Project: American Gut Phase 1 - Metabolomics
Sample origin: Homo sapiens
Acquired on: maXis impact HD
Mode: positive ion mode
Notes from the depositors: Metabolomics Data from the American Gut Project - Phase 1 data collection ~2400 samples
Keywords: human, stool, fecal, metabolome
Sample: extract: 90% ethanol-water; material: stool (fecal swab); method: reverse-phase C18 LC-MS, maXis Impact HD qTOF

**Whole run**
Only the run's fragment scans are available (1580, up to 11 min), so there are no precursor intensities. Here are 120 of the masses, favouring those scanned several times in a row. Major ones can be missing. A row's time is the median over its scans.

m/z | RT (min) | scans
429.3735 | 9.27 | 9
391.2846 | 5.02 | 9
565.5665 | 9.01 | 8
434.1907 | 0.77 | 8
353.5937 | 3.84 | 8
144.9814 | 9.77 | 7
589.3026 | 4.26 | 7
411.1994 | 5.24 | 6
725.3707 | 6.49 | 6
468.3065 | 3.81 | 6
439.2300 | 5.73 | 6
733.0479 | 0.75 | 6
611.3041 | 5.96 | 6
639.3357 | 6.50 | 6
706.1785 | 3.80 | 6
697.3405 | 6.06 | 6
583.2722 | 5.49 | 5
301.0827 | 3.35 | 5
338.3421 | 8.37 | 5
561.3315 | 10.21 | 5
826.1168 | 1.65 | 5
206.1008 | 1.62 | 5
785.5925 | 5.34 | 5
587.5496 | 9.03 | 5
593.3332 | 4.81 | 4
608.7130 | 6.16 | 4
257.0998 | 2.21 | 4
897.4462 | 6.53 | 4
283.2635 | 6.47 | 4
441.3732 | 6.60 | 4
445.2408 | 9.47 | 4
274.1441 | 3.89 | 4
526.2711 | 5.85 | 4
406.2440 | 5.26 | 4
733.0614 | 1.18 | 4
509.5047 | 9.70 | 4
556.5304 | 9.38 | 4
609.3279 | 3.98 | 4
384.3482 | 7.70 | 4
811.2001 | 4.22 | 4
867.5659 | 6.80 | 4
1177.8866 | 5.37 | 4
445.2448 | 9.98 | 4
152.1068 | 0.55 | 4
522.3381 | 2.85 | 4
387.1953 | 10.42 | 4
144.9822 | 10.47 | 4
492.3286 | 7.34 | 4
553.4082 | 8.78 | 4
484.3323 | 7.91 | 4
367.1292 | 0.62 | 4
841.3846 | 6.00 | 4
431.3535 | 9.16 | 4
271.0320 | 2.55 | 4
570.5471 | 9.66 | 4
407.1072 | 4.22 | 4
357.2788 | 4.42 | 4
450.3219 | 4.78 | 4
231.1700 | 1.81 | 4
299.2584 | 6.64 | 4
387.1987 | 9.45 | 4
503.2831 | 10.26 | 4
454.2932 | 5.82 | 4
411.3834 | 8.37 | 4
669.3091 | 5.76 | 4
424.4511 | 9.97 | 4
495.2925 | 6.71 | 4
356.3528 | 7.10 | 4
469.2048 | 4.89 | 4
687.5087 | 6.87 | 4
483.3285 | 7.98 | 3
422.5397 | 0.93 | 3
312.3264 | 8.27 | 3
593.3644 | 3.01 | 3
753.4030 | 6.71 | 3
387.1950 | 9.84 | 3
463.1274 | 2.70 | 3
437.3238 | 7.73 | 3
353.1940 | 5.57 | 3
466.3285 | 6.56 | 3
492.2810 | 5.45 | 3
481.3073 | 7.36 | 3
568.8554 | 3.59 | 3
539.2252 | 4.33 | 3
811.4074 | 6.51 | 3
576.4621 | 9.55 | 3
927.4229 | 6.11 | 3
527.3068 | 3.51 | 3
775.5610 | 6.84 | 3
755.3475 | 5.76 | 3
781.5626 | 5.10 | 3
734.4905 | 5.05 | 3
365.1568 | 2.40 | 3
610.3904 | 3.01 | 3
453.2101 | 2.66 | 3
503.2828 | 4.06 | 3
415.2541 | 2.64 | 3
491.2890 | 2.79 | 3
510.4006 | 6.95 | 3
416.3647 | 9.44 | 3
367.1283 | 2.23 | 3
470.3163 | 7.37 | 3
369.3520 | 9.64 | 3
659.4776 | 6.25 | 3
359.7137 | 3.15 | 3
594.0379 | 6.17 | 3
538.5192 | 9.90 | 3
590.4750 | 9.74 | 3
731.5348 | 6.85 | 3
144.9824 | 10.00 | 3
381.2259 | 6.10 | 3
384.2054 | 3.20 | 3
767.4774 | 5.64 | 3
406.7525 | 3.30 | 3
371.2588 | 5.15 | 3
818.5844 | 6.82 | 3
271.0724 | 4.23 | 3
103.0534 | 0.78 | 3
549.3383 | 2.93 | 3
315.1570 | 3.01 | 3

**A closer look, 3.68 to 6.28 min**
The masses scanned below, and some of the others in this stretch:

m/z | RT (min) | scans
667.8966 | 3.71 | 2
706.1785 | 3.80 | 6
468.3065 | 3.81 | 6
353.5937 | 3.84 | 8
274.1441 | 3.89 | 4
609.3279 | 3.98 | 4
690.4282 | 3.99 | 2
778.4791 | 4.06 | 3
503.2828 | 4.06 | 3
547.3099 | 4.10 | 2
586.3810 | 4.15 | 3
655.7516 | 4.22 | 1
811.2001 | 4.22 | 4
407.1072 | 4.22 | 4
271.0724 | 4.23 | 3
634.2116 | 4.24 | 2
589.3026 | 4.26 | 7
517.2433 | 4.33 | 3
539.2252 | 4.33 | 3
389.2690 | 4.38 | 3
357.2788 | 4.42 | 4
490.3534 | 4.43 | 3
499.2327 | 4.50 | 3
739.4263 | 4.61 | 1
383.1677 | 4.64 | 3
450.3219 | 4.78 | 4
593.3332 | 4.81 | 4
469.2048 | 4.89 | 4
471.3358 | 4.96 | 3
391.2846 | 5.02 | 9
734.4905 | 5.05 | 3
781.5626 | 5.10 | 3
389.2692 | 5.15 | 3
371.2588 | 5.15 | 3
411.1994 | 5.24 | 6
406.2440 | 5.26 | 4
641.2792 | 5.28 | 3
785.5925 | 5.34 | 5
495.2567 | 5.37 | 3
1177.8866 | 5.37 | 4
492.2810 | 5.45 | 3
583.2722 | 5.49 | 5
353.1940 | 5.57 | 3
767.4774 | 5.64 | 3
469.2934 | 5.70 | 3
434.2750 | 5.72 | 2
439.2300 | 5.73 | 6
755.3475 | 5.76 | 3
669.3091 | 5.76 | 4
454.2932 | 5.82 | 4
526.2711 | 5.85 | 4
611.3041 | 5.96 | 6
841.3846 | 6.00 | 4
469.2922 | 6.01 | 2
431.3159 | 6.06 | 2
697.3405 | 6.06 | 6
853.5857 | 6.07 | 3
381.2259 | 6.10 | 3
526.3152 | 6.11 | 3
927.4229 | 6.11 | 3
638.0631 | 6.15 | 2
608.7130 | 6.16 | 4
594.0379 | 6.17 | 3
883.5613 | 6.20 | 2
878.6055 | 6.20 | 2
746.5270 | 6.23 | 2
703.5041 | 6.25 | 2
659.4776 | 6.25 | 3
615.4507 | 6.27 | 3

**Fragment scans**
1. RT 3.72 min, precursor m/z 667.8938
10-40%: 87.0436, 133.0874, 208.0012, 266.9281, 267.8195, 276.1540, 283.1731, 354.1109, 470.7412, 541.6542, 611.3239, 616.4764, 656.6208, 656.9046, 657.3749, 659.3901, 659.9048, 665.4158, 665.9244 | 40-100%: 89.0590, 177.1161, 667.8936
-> By mass alone: 87.0436 C4H7O2+.

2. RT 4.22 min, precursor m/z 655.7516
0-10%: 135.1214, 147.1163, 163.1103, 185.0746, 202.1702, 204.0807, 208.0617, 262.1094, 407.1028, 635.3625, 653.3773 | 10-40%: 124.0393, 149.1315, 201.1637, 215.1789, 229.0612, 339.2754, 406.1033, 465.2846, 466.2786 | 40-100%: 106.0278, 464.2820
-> By mass alone: 147.1163 C11H15+, 124.0393 C6H6NO2+.

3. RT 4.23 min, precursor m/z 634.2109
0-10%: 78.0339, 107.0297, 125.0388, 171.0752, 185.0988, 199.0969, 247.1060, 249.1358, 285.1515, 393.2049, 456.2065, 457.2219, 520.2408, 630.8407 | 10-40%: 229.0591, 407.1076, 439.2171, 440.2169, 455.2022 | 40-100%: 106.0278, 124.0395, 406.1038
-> By mass alone: 124.0395 C6H6NO2+, 78.0339 C5H4N+.

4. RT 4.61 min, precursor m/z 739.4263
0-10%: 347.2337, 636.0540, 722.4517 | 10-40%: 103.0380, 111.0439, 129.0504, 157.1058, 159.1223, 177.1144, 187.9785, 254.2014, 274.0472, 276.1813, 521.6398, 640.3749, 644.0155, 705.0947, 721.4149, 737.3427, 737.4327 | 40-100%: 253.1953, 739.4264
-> Tentative composition C39H63O13+.

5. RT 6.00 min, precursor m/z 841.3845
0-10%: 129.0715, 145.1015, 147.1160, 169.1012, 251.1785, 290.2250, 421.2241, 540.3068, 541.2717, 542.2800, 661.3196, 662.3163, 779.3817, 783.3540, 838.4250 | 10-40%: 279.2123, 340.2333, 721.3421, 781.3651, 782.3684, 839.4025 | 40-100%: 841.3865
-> Tentative composition C39H62NaO18+. Another ion of the same compound would help confirm this.

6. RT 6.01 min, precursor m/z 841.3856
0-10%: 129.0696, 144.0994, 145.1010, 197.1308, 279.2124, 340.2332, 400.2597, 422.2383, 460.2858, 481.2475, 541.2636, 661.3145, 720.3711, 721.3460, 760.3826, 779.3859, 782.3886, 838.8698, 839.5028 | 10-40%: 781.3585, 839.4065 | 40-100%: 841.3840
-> Tentative composition C39H62NaO18+. Another ion of the same compound would help confirm this.

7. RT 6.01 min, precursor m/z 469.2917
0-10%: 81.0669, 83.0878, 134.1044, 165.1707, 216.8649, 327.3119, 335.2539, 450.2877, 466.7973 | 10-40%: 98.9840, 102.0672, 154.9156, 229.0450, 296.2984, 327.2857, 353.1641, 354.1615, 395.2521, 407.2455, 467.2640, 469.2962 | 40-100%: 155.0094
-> Tentative composition C22H46O8P+. A better scan would help confirm this.

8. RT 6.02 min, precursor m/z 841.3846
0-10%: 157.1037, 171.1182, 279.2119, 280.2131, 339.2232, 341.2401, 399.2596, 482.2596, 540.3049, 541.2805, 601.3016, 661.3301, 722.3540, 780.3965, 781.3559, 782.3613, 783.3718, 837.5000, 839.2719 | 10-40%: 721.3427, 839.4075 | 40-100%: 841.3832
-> Tentative composition C39H62NaO18+. Another ion of the same compound would help confirm this.

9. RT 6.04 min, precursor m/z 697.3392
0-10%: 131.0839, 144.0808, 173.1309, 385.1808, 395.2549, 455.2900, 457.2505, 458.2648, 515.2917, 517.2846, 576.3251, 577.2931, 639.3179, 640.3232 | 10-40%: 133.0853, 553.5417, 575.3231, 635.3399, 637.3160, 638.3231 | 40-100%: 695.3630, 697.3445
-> Neutral losses: C2H4O2 to 637.3160. By mass alone: 144.0808 C10H10N+, 133.0853 C6H13O3+.

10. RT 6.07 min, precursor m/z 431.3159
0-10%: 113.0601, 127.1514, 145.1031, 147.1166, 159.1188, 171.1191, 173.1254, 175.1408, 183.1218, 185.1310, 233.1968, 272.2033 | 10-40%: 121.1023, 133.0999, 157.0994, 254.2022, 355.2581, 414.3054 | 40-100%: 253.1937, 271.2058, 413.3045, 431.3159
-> The ion is C27H43O4+. A better scan would help confirm this. (p = 0.96).
Peak assignments:
431.3159 C27H43O4+ (precursor)
413.3045 C27H41O3+ (H2O lost)
271.2058 C19H27O+
254.2022 C19H26+•
147.1166 C11H15+
113.0601 C6H9O2+

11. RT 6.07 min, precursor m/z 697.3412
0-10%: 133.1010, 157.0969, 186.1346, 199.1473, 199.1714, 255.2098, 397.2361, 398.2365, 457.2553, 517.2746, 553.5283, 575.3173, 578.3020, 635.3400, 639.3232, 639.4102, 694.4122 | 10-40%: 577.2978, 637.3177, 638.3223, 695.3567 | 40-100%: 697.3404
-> Tentative composition C33H54NaO14+. A better scan would help confirm this.

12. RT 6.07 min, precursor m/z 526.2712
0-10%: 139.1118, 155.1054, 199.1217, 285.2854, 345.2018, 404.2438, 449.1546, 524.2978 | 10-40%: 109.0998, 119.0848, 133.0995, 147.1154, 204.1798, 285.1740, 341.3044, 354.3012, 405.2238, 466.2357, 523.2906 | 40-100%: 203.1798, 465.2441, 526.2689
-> By mass alone: 139.1118 C9H15O+.

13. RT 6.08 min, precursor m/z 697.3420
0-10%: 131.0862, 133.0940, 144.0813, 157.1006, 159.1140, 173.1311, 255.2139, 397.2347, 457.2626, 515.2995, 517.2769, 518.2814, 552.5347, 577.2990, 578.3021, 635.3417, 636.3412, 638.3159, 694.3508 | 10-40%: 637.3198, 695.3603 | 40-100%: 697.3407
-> Tentative composition C33H54NaO14+. A better scan would help confirm this.

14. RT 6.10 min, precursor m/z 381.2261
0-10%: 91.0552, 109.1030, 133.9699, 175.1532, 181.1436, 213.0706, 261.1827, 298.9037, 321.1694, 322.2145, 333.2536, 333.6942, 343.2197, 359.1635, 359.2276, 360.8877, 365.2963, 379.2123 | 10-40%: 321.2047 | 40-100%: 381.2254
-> Tentative composition C19H34NaO6+. A better scan would help confirm this.

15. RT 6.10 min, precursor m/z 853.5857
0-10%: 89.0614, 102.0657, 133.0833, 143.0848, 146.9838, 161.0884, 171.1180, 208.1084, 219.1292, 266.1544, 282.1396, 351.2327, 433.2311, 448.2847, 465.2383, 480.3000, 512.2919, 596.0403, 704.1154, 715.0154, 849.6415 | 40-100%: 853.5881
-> Tentative composition C42H86NaO15+. Another ion of the same compound would help confirm this.

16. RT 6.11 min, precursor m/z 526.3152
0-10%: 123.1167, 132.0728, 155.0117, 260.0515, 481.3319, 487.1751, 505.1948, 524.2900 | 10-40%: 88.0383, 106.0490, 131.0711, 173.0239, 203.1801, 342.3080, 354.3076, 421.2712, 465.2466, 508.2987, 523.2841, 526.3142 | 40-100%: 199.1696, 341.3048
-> A weak lead: LPS 18:0, C24H48NO9P, [M+H]+. (p = 0.61).
Peak assignments:
526.3142 C24H49NO9P+ (precursor)
421.2712 C21H42O6P+
341.3048 C21H41O3+
203.1801 C15H23+
199.1696 C12H23O2+
131.0711 C6H11O3+
123.1167 C9H15+
106.0490 C3H8NO3+
88.0383 C3H6NO2+

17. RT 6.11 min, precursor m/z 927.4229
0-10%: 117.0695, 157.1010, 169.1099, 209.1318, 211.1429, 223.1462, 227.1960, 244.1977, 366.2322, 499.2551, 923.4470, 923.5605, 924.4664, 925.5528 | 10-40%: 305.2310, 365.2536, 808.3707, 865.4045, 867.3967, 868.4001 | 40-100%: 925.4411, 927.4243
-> Tentative composition C43H68NaO20+. A better scan would help confirm this. (p = 0.66).
Peak assignments:
927.4243 C43H68NaO20+ (precursor)
867.3967 C41H64NaO18+ (C2H4O2 lost)
365.2536 C18H37O7+
305.2310 C16H33O5+
209.1318 C16H17+
157.1010 C12H13+
117.0695 C9H9+

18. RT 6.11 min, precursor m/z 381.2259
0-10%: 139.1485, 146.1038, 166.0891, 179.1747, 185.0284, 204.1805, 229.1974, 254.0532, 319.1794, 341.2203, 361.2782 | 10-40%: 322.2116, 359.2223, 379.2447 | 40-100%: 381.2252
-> Tentative composition C19H34NaO6+. A better scan would help confirm this.

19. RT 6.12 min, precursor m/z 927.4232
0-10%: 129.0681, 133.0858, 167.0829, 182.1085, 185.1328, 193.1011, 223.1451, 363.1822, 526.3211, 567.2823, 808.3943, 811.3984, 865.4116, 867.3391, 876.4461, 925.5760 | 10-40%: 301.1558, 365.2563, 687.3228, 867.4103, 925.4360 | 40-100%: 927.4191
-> Tentative composition C43H68NaO20+. A better scan would help confirm this.

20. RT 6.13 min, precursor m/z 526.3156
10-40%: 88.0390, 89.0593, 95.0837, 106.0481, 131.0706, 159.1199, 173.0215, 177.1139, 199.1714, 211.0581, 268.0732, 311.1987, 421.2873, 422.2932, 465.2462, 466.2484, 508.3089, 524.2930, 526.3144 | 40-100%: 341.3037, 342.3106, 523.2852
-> The ion is C24H49NO9P+. A better scan would help confirm this.

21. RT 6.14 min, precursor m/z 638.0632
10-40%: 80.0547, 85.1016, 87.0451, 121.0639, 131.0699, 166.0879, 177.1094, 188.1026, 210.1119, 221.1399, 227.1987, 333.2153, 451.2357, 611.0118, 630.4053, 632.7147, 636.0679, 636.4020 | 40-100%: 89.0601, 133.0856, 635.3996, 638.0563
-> By mass alone: 133.0856 C6H13O3+, 131.0699 C6H11O3+, 89.0601 C4H9O2+.

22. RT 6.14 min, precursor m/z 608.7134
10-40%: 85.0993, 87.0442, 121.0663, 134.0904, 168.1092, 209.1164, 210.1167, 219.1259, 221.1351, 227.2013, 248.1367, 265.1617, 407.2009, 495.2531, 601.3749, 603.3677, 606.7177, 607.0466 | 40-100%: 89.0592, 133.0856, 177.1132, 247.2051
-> By mass alone: 133.0856 C6H13O3+, 89.0592 C4H9O2+, 87.0442 C4H7O2+.

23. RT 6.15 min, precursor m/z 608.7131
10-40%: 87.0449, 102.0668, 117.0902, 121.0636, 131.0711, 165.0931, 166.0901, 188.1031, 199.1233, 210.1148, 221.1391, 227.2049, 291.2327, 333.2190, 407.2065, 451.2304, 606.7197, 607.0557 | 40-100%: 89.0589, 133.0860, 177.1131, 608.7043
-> By mass alone: 133.0860 C6H13O3+.

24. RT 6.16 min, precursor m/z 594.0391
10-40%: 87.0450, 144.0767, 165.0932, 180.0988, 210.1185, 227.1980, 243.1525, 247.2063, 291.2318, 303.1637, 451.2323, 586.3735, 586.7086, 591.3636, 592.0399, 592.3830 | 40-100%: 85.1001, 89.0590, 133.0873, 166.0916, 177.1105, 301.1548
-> By mass alone: 144.0767 C5H10N3O2+.

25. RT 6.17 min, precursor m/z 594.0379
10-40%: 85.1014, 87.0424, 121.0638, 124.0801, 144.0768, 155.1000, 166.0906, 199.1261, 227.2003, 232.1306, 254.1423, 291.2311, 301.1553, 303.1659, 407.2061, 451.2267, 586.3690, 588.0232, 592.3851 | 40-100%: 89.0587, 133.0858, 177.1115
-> By mass alone: 144.0768 C5H10N3O2+, 133.0858 C6H13O3+, 85.1014 C6H13+.

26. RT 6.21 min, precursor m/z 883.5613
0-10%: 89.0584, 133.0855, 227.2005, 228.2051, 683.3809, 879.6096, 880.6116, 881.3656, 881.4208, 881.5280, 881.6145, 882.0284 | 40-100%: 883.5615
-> [M+Na]+ of C42H84O17; a weak lead is CCCCCCCCCCCC(=O)OCCOCCOCCOCCOCCOCCOCCOCCOCCOCCOCCOCCOCCOCCOCCO or something close to it.

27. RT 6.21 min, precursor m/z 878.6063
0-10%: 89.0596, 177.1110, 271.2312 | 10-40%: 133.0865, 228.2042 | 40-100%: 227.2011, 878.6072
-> Appears at about the same time as scan 26, and together they fit one molecule, C42H84O17, as [M+Na]+ there and [M+NH4]+ here. Likely CCCCCCCCCCCC(=O)OCCOCCOCCOCCOCCOCCOCCOCCOCCOCCOCCOCCOCCOCCOCCO or a close isomer (C42H84O17, [M+NH4]+). (p = 0.76). Class: Fatty Acyls.
Peak assignments:
878.6072 C42H88NO17+ (precursor)
227.2011 C14H27O2+
177.1110 C8H17O4+
133.0865 C6H13O3+
89.0596 C4H9O2+

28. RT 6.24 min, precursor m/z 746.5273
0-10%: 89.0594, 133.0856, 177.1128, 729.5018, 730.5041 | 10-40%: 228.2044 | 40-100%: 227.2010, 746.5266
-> Likely CCCCCCCCCCCC(=O)OCCOCCOCCOCCOCCOCCOCCOCCOCCOCCOCCOCCO or a close isomer (C36H72O14, [M+NH4]+). (p = 0.72). Class: Fatty Acyls.
Peak assignments:
746.5266 C36H76NO14+ (precursor)
227.2010 C14H27O2+
133.0856 C6H13O3+
89.0594 C4H9O2+

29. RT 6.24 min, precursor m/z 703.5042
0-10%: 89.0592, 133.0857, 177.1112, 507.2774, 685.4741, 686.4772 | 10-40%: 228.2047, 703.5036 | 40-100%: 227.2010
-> Ion C34H72NO13+, likely [M+NH4]+ of C34H68O13; structure open. What was isolated is the M+1 isotope of that ion. (p = 0.73)

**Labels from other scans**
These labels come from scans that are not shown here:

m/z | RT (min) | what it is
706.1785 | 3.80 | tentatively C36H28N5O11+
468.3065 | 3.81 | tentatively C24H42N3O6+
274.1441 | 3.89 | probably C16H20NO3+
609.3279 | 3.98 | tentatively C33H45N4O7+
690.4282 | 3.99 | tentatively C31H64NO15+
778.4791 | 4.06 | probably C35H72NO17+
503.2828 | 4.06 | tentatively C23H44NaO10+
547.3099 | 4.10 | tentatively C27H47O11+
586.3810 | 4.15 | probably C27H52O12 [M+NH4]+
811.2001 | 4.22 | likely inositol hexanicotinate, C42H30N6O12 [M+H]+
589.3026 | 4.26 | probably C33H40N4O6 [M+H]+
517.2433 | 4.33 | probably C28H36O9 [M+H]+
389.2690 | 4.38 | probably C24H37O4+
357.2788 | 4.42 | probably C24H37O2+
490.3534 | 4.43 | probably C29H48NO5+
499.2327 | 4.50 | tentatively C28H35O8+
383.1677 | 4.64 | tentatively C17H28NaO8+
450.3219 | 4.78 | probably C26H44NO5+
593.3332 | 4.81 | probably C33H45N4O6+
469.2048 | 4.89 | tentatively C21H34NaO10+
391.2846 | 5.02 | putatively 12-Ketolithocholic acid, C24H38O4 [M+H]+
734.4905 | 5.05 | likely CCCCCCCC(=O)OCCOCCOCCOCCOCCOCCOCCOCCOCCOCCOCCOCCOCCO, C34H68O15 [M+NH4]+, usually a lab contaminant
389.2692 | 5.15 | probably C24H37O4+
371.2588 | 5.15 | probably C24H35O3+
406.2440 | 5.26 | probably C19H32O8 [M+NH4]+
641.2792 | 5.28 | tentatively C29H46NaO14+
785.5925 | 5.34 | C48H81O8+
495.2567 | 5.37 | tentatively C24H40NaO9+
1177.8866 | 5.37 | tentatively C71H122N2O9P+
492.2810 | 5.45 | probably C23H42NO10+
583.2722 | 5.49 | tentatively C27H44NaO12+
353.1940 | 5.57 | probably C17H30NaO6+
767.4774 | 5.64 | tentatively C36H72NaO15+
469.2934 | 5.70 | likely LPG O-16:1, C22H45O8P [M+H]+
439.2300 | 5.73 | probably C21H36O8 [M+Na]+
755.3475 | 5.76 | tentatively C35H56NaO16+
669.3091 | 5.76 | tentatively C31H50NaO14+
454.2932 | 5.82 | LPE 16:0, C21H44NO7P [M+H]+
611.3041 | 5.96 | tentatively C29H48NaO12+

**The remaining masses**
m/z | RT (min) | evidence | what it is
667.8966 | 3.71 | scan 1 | unlabelled
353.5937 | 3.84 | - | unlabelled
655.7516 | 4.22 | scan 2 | unlabelled
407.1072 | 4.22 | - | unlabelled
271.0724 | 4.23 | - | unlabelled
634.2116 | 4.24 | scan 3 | unlabelled
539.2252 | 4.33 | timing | probably [M+Na]+ of the molecule that gives 517.2433 (C28H36O9)
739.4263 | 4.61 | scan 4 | tentatively C39H63O13+
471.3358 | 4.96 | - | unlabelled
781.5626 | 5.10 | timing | probably [2M+H]+ of the molecule that gives 391.2846 (putatively 12-Ketolithocholic acid)
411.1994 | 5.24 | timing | probably [M+Na]+ of the molecule that gives 406.2440 (C19H32O8)
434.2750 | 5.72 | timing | probably [M+NH4]+ of the molecule that gives 439.2300 (C21H36O8)
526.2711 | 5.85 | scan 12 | unlabelled
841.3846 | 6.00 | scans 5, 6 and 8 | tentatively C39H62NaO18+
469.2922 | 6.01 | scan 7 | tentatively C22H46O8P+
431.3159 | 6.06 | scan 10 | probably C27H43O4+
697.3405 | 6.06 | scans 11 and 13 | tentatively C33H54NaO14+
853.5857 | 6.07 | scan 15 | tentatively C42H86NaO15+
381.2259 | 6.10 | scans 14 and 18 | tentatively C19H34NaO6+
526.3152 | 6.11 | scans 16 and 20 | tentatively LPS 18:0, C24H48NO9P [M+H]+
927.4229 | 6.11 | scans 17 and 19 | tentatively C43H68NaO20+
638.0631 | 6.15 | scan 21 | unlabelled
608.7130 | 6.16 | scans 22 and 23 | unlabelled
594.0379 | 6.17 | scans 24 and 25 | unlabelled
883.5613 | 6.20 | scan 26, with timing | probably [M+Na]+ of the molecule that gives 878.6055 (C42H84O17), usually a lab contaminant
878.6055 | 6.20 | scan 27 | likely CCCCCCCCCCCC(=O)OCCOCCOCCOCCOCCOCCOCCOCCOCCOCCOCCOCCOCCOCCOCCO or an isomer, C42H84O17 [M+NH4]+, usually a lab contaminant
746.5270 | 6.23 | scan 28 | likely CCCCCCCCCCCC(=O)OCCOCCOCCOCCOCCOCCOCCOCCOCCOCCOCCOCCO or an isomer, C36H72O14 [M+NH4]+, usually a lab contaminant
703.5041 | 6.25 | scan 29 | perhaps an isotope peak of C34H72NO13+
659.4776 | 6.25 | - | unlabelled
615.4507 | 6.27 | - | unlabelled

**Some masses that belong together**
- At 4.33 min, 2 masses probably come from one molecule, C28H36O9: 517.2433 [M+H]+ and 539.2252 [M+Na]+.
- At 5.02 min, 2 masses probably come from one molecule, putatively 12-Ketolithocholic acid (C24H38O4): 391.2846 [M+H]+ and 781.5626 [2M+H]+.
- At 5.26 min, 2 masses probably come from one molecule, C19H32O8: 406.2440 [M+NH4]+ and 411.1994 [M+Na]+.
- At 5.73 min, 2 masses probably come from one molecule, C21H36O8: 439.2300 [M+Na]+ and 434.2750 [M+NH4]+.
- At 6.20 min, 2 masses probably come from one molecule, likely CCCCCCCCCCCC(=O)OCCOCCOCCOCCOCCOCCOCCOCCOCCOCCOCCOCCOCCOCCOCCO or an isomer (C42H84O17), usually a lab contaminant: 878.6055 [M+NH4]+ and 883.5613 [M+Na]+.